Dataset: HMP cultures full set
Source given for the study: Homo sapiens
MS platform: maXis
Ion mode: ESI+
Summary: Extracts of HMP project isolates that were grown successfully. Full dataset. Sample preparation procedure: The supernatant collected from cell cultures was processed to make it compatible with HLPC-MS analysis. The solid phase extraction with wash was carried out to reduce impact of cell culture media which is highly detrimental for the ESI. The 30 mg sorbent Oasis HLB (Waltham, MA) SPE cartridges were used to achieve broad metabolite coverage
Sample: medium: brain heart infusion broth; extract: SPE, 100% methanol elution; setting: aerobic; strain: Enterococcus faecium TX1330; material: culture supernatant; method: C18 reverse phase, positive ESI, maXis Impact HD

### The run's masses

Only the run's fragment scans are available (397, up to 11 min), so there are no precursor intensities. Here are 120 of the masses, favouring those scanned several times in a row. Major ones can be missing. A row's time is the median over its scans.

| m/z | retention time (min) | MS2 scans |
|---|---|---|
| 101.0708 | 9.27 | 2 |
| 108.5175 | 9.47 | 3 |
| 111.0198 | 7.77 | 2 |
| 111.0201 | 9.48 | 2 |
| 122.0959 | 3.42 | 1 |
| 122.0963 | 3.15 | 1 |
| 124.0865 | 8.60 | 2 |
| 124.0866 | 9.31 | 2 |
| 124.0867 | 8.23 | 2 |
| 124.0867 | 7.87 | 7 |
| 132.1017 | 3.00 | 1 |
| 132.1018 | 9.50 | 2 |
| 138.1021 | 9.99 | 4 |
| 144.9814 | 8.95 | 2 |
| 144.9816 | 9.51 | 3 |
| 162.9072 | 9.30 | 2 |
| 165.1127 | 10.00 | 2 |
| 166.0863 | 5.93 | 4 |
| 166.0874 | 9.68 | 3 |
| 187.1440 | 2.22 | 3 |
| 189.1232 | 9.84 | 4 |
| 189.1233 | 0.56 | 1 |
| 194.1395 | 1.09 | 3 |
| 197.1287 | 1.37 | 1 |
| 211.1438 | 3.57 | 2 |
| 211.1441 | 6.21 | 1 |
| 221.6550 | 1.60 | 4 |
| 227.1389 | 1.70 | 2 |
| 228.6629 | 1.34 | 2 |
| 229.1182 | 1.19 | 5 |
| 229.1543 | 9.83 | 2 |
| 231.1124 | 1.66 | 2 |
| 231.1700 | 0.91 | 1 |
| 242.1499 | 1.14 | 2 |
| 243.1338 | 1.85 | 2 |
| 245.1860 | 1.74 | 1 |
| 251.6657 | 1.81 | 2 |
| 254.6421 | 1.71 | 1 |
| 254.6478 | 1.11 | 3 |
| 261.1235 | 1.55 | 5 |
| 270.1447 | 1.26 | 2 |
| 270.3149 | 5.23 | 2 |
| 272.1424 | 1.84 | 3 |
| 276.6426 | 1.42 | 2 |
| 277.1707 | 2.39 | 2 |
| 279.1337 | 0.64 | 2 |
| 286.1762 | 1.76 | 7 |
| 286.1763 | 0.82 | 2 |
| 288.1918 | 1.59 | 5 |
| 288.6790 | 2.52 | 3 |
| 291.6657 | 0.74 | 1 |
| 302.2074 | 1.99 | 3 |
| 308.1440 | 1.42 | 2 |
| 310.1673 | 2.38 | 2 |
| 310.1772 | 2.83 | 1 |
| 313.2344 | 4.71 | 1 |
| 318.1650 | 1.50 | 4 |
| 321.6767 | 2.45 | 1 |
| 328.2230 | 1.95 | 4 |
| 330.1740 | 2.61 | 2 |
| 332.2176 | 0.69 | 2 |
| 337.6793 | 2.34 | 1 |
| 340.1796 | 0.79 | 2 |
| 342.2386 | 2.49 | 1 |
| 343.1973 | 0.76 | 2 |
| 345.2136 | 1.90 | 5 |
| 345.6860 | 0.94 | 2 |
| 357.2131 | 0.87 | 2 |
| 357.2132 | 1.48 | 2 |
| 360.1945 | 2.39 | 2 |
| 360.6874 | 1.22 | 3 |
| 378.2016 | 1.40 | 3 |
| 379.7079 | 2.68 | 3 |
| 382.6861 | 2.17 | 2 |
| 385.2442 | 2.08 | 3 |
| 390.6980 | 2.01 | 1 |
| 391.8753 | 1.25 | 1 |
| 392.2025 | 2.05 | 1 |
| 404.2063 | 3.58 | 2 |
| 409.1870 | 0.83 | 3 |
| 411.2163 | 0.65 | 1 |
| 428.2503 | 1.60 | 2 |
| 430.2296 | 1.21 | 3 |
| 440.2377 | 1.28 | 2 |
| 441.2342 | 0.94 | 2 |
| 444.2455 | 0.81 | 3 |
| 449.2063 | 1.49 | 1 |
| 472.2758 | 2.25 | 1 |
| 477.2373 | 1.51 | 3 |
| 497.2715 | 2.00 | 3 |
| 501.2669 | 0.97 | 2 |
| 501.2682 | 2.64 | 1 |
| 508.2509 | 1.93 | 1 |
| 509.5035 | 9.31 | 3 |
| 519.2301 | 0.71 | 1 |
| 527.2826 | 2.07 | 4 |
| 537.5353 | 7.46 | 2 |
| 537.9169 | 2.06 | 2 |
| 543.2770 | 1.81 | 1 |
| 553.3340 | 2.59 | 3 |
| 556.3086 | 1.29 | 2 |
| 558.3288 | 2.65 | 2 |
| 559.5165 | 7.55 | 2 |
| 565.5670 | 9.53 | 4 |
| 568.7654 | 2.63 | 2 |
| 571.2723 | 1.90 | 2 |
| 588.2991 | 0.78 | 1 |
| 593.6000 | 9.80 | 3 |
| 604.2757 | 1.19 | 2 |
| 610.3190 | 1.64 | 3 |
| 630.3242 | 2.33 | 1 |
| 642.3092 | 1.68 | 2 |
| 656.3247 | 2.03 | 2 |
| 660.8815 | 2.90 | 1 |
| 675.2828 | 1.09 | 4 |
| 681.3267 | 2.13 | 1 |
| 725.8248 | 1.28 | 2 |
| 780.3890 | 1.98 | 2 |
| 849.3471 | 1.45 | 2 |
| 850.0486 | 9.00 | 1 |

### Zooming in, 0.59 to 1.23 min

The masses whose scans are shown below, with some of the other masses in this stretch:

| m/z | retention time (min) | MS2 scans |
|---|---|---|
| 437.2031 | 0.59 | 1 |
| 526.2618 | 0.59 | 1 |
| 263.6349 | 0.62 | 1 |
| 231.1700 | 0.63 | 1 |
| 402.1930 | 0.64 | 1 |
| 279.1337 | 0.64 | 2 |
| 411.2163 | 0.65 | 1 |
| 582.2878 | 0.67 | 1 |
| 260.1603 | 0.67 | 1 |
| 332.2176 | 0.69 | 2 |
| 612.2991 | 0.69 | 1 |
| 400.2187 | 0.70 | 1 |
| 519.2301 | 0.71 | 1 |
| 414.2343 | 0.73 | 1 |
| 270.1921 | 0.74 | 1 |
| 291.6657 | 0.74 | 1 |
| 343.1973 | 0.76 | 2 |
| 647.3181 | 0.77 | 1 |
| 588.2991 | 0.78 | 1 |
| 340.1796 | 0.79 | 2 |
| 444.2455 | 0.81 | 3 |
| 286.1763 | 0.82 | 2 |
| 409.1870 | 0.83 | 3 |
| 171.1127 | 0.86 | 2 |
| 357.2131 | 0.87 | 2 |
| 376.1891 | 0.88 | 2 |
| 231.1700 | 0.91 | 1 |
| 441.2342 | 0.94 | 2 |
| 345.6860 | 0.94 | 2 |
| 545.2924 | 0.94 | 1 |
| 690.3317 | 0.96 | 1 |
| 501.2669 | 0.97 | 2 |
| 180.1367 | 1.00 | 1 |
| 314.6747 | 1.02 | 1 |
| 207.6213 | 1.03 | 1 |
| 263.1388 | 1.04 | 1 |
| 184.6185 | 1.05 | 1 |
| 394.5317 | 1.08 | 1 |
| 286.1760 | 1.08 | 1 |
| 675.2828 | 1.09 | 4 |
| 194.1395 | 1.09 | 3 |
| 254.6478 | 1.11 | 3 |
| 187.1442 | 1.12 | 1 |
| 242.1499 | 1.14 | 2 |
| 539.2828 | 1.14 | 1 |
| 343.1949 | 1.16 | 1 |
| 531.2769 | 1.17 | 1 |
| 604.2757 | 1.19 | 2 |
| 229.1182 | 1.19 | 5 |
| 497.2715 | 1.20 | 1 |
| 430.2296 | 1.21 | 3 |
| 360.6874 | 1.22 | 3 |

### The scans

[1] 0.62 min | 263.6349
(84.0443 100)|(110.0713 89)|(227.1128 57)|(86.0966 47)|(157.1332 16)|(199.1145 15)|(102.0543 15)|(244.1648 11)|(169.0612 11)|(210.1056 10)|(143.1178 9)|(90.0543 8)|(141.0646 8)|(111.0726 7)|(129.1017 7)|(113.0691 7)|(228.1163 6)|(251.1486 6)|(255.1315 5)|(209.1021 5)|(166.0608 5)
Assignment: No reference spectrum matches. No formula scored well.

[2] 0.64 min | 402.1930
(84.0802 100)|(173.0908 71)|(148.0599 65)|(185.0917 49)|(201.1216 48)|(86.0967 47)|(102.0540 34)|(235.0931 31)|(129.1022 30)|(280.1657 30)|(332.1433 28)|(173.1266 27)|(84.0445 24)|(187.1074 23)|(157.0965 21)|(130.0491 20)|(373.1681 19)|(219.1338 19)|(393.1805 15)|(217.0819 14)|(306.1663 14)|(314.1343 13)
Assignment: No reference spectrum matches. No formula scored well. By mass alone: 130.0491 C5H8NO3+, 102.0540 C4H8NO2+, 86.0967 C5H12N+, 84.0802 C5H10N+, 84.0445 C4H6NO+.

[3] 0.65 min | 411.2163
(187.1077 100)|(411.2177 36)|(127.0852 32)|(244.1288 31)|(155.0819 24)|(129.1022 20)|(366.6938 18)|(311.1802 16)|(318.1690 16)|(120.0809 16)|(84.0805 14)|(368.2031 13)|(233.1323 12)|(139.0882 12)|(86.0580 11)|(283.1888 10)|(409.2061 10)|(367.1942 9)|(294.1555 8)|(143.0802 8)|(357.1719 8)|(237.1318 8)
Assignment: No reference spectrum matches. No formula scored well. By mass alone: 120.0809 C8H10N+, 84.0805 C5H10N+.

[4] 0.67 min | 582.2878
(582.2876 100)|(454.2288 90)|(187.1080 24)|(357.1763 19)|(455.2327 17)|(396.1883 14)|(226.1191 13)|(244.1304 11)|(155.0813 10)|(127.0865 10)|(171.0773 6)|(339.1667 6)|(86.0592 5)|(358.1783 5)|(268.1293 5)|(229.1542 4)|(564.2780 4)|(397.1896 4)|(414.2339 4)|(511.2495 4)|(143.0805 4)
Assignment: Ion C25H40N7O9+, likely [M+H]+ of C25H39N7O9; structure open.
Annotated peaks: m/z 582.2876 precursor; m/z 564.2780 C25H38N7O8+; m/z 511.2495 C22H35N6O8+; m/z 454.2288 C20H32N5O7+; m/z 414.2339 C18H32N5O6+; m/z 357.1763 C15H25N4O6+; m/z 229.1542 C11H21N2O3+; m/z 187.1080 C8H15N2O3+; m/z 155.0813 C7H11N2O2+; m/z 143.0805 C6H11N2O2+; m/z 127.0865 C6H11N2O+; m/z 86.0592 C4H8NO+
Structure candidates for C25H39N7O9 [M+H]+, most likely first: 16% CC(N)C(=O)NCC(=O)N1CCCC1C(=O)N1CC(O)CC1C(=O)NCC(=O)N1CCCC1C(=O)NC(C)C(=O)O (in silico); 84% other

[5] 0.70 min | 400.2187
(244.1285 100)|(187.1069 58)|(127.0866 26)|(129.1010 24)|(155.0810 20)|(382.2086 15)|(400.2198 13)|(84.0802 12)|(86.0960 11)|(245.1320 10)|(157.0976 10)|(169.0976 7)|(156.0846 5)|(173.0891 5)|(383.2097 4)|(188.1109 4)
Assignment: Ion C17H30N5O6+, likely [M+H]+ of C17H29N5O6; structure open. Class: Polypeptides.
Annotated peaks: m/z 400.2198 precursor; m/z 382.2086 C17H28N5O5+; m/z 244.1285 C10H18N3O4+; m/z 187.1069 C8H15N2O3+; m/z 169.0976 C8H13N2O2+; m/z 157.0976 C7H13N2O2+; m/z 155.0810 C7H11N2O2+; m/z 127.0866 C6H11N2O+; m/z 86.0960 C5H12N+; m/z 84.0802 C5H10N+

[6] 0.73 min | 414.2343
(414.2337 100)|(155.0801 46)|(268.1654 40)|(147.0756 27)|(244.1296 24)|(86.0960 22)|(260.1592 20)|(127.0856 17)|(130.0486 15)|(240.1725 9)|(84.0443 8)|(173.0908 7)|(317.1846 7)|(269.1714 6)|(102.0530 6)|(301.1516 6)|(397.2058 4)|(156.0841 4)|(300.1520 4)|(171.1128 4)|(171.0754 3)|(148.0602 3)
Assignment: Tentatively CC(C)CC(NC(=O)CNC(=O)C1CCCN1)C(=O)NC(CCC(N)=O)C(=O)O or a related isomer (C18H31N5O6, [M+H]+). Class: Polypeptides.
Annotated peaks: m/z 414.2337 precursor; m/z 397.2058 C18H29N4O6+; m/z 268.1654 C13H22N3O3+; m/z 260.1592 C11H22N3O4+; m/z 173.0908 C7H13N2O3+; m/z 171.1128 C8H15N2O2+; m/z 171.0754 C7H11N2O3+; m/z 155.0801 C7H11N2O2+; m/z 147.0756 C5H11N2O3+; m/z 130.0486 C5H8NO3+; m/z 127.0856 C6H11N2O+; m/z 86.0960 C5H12N+; m/z 84.0443 C4H6NO+
Structure candidates for C18H31N5O6 [M+H]+, most likely first: 23% CC(C)CC(NC(=O)CNC(=O)C1CCCN1)C(=O)NC(CCC(N)=O)C(=O)O; 4% CCC(C)C(NC(=O)CNC(=O)C1CCCN1)C(=O)NC(CCC(N)=O)C(=O)O (in silico); 73% other

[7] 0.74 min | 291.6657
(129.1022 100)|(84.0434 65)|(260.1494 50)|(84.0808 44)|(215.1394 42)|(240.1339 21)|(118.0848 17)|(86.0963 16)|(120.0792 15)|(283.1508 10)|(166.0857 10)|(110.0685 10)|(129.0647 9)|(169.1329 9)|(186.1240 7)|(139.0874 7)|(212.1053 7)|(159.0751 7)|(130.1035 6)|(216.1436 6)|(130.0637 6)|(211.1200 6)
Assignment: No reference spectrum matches. No formula scored well. By mass alone: 86.0963 C5H12N+, 84.0808 C5H10N+.

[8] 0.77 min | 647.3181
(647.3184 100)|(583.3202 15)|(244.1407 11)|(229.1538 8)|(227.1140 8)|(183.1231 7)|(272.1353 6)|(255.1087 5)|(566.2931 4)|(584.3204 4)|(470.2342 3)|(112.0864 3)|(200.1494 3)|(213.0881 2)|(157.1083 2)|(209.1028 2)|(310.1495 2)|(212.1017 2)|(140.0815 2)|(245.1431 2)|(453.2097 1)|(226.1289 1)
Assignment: Ion formula probably C26H47N8O9S+.
Annotated peaks: m/z 647.3184 precursor; m/z 244.1407 C9H18N5O3+; m/z 229.1538 C11H21N2O3+; m/z 227.1140 C9H15N4O3+; m/z 212.1017 C9H14N3O3+; m/z 200.1494 C8H18N5O+; m/z 183.1231 C8H15N4O+; m/z 157.1083 C6H13N4O+; m/z 140.0815 C6H10N3O+; m/z 112.0864 C5H10N3+

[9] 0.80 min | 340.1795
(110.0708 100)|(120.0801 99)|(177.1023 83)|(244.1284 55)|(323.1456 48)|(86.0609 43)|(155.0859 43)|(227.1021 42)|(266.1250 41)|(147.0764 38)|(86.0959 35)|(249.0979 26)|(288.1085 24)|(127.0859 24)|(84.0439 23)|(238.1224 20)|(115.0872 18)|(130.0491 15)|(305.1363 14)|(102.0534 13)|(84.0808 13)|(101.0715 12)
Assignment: Tentatively Alogliptin, Cn1c(=O)cc(N2CCCC(N)C2)n(Cc2ccccc2C#N)c1=O or a related isomer (C18H21N5O2, [M+H]+). A better scan would help confirm this.
Annotated peaks: m/z 238.1224 C16H16NO+; m/z 177.1023 C10H13N2O+; m/z 155.0859 C12H11+; m/z 127.0859 C6H11N2O+; m/z 120.0801 C8H10N+; m/z 115.0872 C5H11N2O+; m/z 110.0708 C5H8N3+; m/z 101.0715 C4H9N2O+; m/z 86.0959 C5H12N+; m/z 86.0609 C4H8NO+; m/z 84.0808 C5H10N+; m/z 84.0439 C4H6NO+
Structure candidates for C18H21N5O2 [M+H]+, most likely first: 38% Alogliptin, Cn1c(=O)cc(N2CCCC(N)C2)n(Cc2ccccc2C#N)c1=O; 62% other

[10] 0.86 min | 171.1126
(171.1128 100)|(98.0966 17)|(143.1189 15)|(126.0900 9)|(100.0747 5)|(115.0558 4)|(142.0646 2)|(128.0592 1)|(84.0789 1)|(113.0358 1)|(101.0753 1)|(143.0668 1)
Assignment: Ion C8H15N2O2+, likely [M+H]+ of C8H14N2O2; structure open. A better scan would help confirm this.
Annotated peaks: m/z 171.1128 precursor; m/z 126.0900 C7H12NO+; m/z 100.0747 C5H10NO+; m/z 98.0966 C6H12N+
Structure candidates for C8H14N2O2 [M+H]+, most likely first: 24% 3-(2-methylpropyl)piperazine-2,5-dione, CC(C)CC1NC(=O)CNC1=O; 9% CCC(C)C1NC(=O)CNC1=O; 6% 2-methyl-5-propan-2-yl-2,5-dihydropyrazine-3,6-diol, CC1N=C(O)C(C(C)C)N=C1O; 61% other

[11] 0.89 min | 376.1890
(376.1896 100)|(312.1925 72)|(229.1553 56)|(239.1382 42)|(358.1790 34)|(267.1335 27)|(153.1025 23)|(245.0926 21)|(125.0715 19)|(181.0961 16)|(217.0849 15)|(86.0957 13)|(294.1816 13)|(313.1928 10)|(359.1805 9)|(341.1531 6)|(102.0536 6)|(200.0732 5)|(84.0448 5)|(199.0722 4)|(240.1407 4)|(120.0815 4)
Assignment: Ion C16H30N3O5S+, likely [M+H]+ of C16H29N3O5S; structure open.
Annotated peaks: m/z 376.1896 precursor; m/z 358.1790 C16H28N3O4S+; m/z 341.1531 C16H25N2O4S+; m/z 267.1335 C13H19N2O4+; m/z 239.1382 C12H19N2O3+; m/z 229.1553 C11H21N2O3+; m/z 217.0849 C13H13O3+; m/z 200.0732 C9H14NO2S+; m/z 199.0722 C8H11N2O4+; m/z 181.0961 C9H13N2O2+; m/z 153.1025 C8H13N2O+; m/z 125.0715 C6H9N2O+; m/z 120.0815 C8H10N+; m/z 102.0536 C4H8NO2+; m/z 86.0957 C5H12N+; m/z 84.0448 C4H6NO+

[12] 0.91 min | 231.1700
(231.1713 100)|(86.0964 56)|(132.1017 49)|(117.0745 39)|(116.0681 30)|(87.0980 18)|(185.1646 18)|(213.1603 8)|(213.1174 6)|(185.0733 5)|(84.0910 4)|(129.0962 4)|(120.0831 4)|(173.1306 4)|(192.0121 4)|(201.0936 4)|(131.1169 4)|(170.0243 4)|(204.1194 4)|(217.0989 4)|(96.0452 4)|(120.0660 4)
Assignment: Ion C11H23N2O3+, likely [M+H]+ of C11H22N2O3; structure open. Class: Carboxylic acids and derivatives. A better scan would help confirm this.
Annotated peaks: m/z 231.1713 precursor; m/z 213.1603 C11H21N2O2+; m/z 185.1646 C10H21N2O+; m/z 132.1017 C6H14NO2+; m/z 131.1169 C6H15N2O+; m/z 120.0660 C4H10NO3+; m/z 96.0452 C5H6NO+; m/z 86.0964 C5H12N+
Structure candidates for C11H22N2O3 [M+H]+, most likely first: 33% 2-(5-aminopentanoylamino)-4-methylpentanoic acid, CC(C)CC(NC(=O)CCCCN)C(=O)O; 5% Valylleucine, CC(C)CC(NC(=O)C(N)C(C)C)C(=O)O; 3% Leucylvaline, CC(C)CC(N)C(=O)NC(C(=O)O)C(C)C; 59% other

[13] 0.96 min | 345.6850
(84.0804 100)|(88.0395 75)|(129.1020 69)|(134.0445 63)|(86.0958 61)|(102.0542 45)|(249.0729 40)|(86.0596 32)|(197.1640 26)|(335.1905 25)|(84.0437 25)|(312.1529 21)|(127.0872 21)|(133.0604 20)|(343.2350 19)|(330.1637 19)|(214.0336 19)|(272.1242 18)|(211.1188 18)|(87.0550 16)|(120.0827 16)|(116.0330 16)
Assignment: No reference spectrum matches. No formula scored well. By mass alone: 127.0872 C6H11N2O+, 116.0330 C4H6NO3+, 102.0542 C4H8NO2+, 88.0395 C3H6NO2+, 87.0550 C3H7N2O+, 86.0958 C5H12N+, 86.0596 C4H8NO+, 84.0804 C5H10N+, 84.0437 C4H6NO+.

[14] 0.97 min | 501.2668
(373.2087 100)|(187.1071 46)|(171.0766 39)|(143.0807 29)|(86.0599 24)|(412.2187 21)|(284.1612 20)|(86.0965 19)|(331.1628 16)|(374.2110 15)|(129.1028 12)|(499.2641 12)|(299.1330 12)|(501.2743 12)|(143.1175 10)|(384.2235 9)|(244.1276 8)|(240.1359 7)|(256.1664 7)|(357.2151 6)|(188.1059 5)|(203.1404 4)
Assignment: Ion C21H37N6O8+, likely [M+H]+ of C21H36N6O8; structure open.
Annotated peaks: m/z 412.2187 C18H30N5O6+; m/z 384.2235 C17H30N5O5+; m/z 373.2087 C16H29N4O6+; m/z 299.1330 C12H19N4O5+; m/z 244.1276 C10H18N3O4+; m/z 188.1059 C12H14NO+; m/z 187.1071 C8H15N2O3+; m/z 171.0766 C7H11N2O3+; m/z 143.1175 C7H15N2O+; m/z 143.0807 C6H11N2O2+; m/z 86.0965 C5H12N+; m/z 86.0599 C4H8NO+

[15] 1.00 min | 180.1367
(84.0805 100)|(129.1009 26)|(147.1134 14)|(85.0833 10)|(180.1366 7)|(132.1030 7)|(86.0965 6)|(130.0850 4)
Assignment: Ion formula probably C11H18NO+. A better scan would help confirm this.
Annotated peaks: m/z 180.1366 precursor; m/z 86.0965 C5H12N+; m/z 84.0805 C5H10N+

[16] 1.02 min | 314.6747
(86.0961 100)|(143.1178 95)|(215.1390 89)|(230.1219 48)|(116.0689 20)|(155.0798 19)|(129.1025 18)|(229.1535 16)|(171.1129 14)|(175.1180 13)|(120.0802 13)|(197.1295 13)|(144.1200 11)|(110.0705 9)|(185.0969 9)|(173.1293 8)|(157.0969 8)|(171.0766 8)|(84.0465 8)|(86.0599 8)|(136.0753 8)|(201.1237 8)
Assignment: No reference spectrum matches. No formula scored well. By mass alone: 86.0961 C5H12N+, 86.0599 C4H8NO+.

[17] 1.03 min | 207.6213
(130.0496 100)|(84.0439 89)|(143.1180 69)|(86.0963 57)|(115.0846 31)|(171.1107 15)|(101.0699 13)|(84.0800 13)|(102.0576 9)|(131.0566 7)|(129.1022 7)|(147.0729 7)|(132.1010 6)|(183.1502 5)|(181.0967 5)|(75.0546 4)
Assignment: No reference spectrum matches. No formula scored well.

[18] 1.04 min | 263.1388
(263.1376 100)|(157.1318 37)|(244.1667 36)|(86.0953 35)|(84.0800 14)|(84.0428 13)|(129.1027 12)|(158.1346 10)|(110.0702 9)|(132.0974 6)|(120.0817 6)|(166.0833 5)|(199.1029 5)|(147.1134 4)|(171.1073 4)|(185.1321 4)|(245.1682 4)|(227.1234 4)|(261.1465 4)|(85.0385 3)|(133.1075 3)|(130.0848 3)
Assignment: Ion formula probably C14H19N2O3+. A better scan would help confirm this.

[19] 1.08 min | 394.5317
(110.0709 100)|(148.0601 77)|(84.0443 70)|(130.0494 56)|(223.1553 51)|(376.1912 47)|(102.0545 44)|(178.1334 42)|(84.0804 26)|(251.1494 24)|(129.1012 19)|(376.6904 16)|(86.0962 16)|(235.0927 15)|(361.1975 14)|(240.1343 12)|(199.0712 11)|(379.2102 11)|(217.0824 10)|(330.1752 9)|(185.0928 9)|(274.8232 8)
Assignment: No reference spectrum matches. No formula scored well. By mass alone: 130.0494 C5H8NO3+, 102.0545 C4H8NO2+, 86.0962 C5H12N+, 84.0804 C5H10N+, 84.0443 C4H6NO+.

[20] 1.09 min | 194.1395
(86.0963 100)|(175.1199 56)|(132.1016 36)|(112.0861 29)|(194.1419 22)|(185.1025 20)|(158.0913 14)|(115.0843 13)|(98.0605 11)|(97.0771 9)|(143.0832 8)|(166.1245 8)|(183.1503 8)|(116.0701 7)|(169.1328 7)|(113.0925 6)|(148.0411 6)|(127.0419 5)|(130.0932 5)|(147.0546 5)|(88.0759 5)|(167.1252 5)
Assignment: Ion C8H20NO4+, likely [M+H]+ of C8H19NO4; structure open. A better scan would help confirm this.
Annotated peaks: m/z 132.1016 C6H14NO2+; m/z 116.0701 C5H10NO2+; m/z 98.0605 C5H8NO+; m/z 88.0759 C4H10NO+; m/z 86.0963 C5H12N+

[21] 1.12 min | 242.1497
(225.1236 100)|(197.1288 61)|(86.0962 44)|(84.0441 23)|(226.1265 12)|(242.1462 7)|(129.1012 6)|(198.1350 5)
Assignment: Tentatively CC(C)CC1NC(=O)C(CCC(N)=O)NC1=O or a related isomer (C11H19N3O3, [M+H]+).
Annotated peaks: m/z 225.1236 C11H17N2O3+; m/z 197.1288 C10H17N2O2+; m/z 86.0962 C5H12N+; m/z 84.0441 C4H6NO+

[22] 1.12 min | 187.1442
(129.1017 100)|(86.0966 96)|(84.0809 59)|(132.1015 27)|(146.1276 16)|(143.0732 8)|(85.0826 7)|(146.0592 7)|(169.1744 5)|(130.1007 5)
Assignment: Ion C9H19N2O2+, likely [M+H]+ of C9H18N2O2; structure open.
Annotated peaks: m/z 132.1015 C6H14NO2+; m/z 86.0966 C5H12N+; m/z 84.0809 C5H10N+

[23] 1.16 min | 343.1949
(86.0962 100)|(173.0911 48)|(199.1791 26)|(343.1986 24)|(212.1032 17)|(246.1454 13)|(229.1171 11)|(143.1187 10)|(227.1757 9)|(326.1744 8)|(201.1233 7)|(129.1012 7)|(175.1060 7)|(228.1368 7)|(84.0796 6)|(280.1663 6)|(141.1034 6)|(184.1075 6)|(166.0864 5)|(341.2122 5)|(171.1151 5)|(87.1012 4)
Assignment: Ion C15H27N4O5+, likely [M+H]+ of C15H26N4O5; structure open. A better scan would help confirm this.
Annotated peaks: m/z 343.1986 precursor; m/z 280.1663 C14H22N3O3+; m/z 229.1171 C10H17N2O4+; m/z 227.1757 C12H23N2O2+; m/z 212.1032 C9H14N3O3+; m/z 201.1233 C9H17N2O3+; m/z 199.1791 C11H23N2O+; m/z 184.1075 C8H14N3O2+; m/z 175.1060 C7H15N2O3+; m/z 173.0911 C7H13N2O3+; m/z 171.1151 C13H15+; m/z 166.0864 C9H12NO2+; m/z 143.1187 C7H15N2O+; m/z 86.0962 C5H12N+; m/z 84.0796 C5H10N+

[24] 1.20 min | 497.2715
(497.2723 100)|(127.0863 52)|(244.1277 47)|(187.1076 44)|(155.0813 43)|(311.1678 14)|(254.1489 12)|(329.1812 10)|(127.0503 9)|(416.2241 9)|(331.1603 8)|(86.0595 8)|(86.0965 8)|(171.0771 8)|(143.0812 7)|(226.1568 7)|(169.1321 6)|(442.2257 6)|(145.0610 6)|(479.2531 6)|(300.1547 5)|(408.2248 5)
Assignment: Ion C22H37N6O7+, likely [M+H]+ of C22H36N6O7; structure open.
Annotated peaks: m/z 497.2723 precursor; m/z 442.2257 C19H32N5O7+; m/z 416.2241 C18H32N4O7+•; m/z 408.2248 C19H30N5O5+; m/z 331.1603 C13H23N4O6+; m/z 329.1812 C14H25N4O5+; m/z 300.1547 C13H22N3O5+; m/z 254.1489 C12H20N3O3+; m/z 244.1277 C10H18N3O4+; m/z 226.1568 C16H20N+; m/z 187.1076 C8H15N2O3+; m/z 171.0771 C7H11N2O3+; m/z 169.1321 C9H17N2O+; m/z 155.0813 C7H11N2O2+; m/z 145.0610 C5H9N2O3+; m/z 143.0812 C6H11N2O2+; m/z 127.0863 C6H11N2O+; m/z 127.0503 C5H7N2O2+; m/z 86.0965 C5H12N+; m/z 86.0595 C4H8NO+
Structure candidates for C22H36N6O7 [M+H]+, most likely first: 50% CC(NC(=O)C1CCCN1C(=O)CNC(=O)C(NC(=O)C1CCCN1C(=O)CN)C(C)C)C(=O)O; 50% other

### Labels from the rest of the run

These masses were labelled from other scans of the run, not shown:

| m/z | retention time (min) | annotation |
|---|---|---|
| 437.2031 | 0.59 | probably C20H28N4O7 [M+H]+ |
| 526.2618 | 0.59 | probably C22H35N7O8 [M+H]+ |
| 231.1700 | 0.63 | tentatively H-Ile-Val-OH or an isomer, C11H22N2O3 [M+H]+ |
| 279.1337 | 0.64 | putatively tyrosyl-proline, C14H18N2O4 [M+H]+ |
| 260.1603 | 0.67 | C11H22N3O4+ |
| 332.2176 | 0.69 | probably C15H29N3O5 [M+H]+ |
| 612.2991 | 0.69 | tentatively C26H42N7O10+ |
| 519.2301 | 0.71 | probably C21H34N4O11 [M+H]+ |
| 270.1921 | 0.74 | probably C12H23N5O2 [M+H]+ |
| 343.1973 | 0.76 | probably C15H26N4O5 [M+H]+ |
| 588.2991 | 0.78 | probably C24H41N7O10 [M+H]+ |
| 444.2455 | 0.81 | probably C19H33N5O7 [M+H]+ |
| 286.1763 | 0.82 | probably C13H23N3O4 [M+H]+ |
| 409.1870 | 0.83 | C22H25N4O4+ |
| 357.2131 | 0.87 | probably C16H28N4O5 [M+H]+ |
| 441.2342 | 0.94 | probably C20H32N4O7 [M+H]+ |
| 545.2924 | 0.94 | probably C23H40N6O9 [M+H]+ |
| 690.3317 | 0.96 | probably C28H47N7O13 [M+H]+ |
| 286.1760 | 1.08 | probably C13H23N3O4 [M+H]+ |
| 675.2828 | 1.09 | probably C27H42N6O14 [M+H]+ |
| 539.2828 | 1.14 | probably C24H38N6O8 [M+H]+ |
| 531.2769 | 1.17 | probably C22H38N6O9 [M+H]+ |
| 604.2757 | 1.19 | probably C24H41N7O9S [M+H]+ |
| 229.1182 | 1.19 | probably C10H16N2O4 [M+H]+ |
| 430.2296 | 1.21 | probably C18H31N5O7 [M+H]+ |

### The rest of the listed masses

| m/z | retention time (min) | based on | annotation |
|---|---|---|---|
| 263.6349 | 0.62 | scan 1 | unknown |
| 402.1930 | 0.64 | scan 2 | unknown |
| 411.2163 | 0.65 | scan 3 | unknown |
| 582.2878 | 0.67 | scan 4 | probably C25H39N7O9 [M+H]+ |
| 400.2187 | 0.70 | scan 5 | probably C17H29N5O6 [M+H]+ |
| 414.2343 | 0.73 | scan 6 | tentatively CC(C)CC(NC(=O)CNC(=O)C1CCCN1)C(=O)NC(CCC(N)=O)C(=O)O or an isomer, C18H31N5O6 [M+H]+ |
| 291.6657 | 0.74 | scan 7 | unknown |
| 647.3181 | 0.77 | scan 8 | tentatively C26H47N8O9S+ |
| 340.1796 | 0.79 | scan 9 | tentatively Alogliptin or an isomer, C18H21N5O2 [M+H]+ |
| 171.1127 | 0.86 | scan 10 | probably C8H14N2O2 [M+H]+ |
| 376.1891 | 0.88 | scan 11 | probably C16H29N3O5S [M+H]+ |
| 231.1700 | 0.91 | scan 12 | probably C11H22N2O3 [M+H]+ |
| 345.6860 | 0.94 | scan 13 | unknown |
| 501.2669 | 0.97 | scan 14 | probably C21H36N6O8 [M+H]+ |
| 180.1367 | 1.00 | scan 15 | tentatively C11H18NO+ |
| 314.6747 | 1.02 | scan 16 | unknown |
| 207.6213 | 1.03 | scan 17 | unknown |
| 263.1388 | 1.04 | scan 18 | tentatively C14H19N2O3+ |
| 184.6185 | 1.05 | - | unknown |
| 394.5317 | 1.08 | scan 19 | unknown |
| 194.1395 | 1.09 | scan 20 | probably C8H19NO4 [M+H]+ |
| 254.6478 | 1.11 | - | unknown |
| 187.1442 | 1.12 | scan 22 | probably C9H18N2O2 [M+H]+ |
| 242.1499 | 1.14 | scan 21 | tentatively CC(C)CC1NC(=O)C(CCC(N)=O)NC1=O or an isomer, C11H19N3O3 [M+H]+ |
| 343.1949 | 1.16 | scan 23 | probably C15H26N4O5 [M+H]+ |
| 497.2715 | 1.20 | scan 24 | probably C22H36N6O7 [M+H]+ |
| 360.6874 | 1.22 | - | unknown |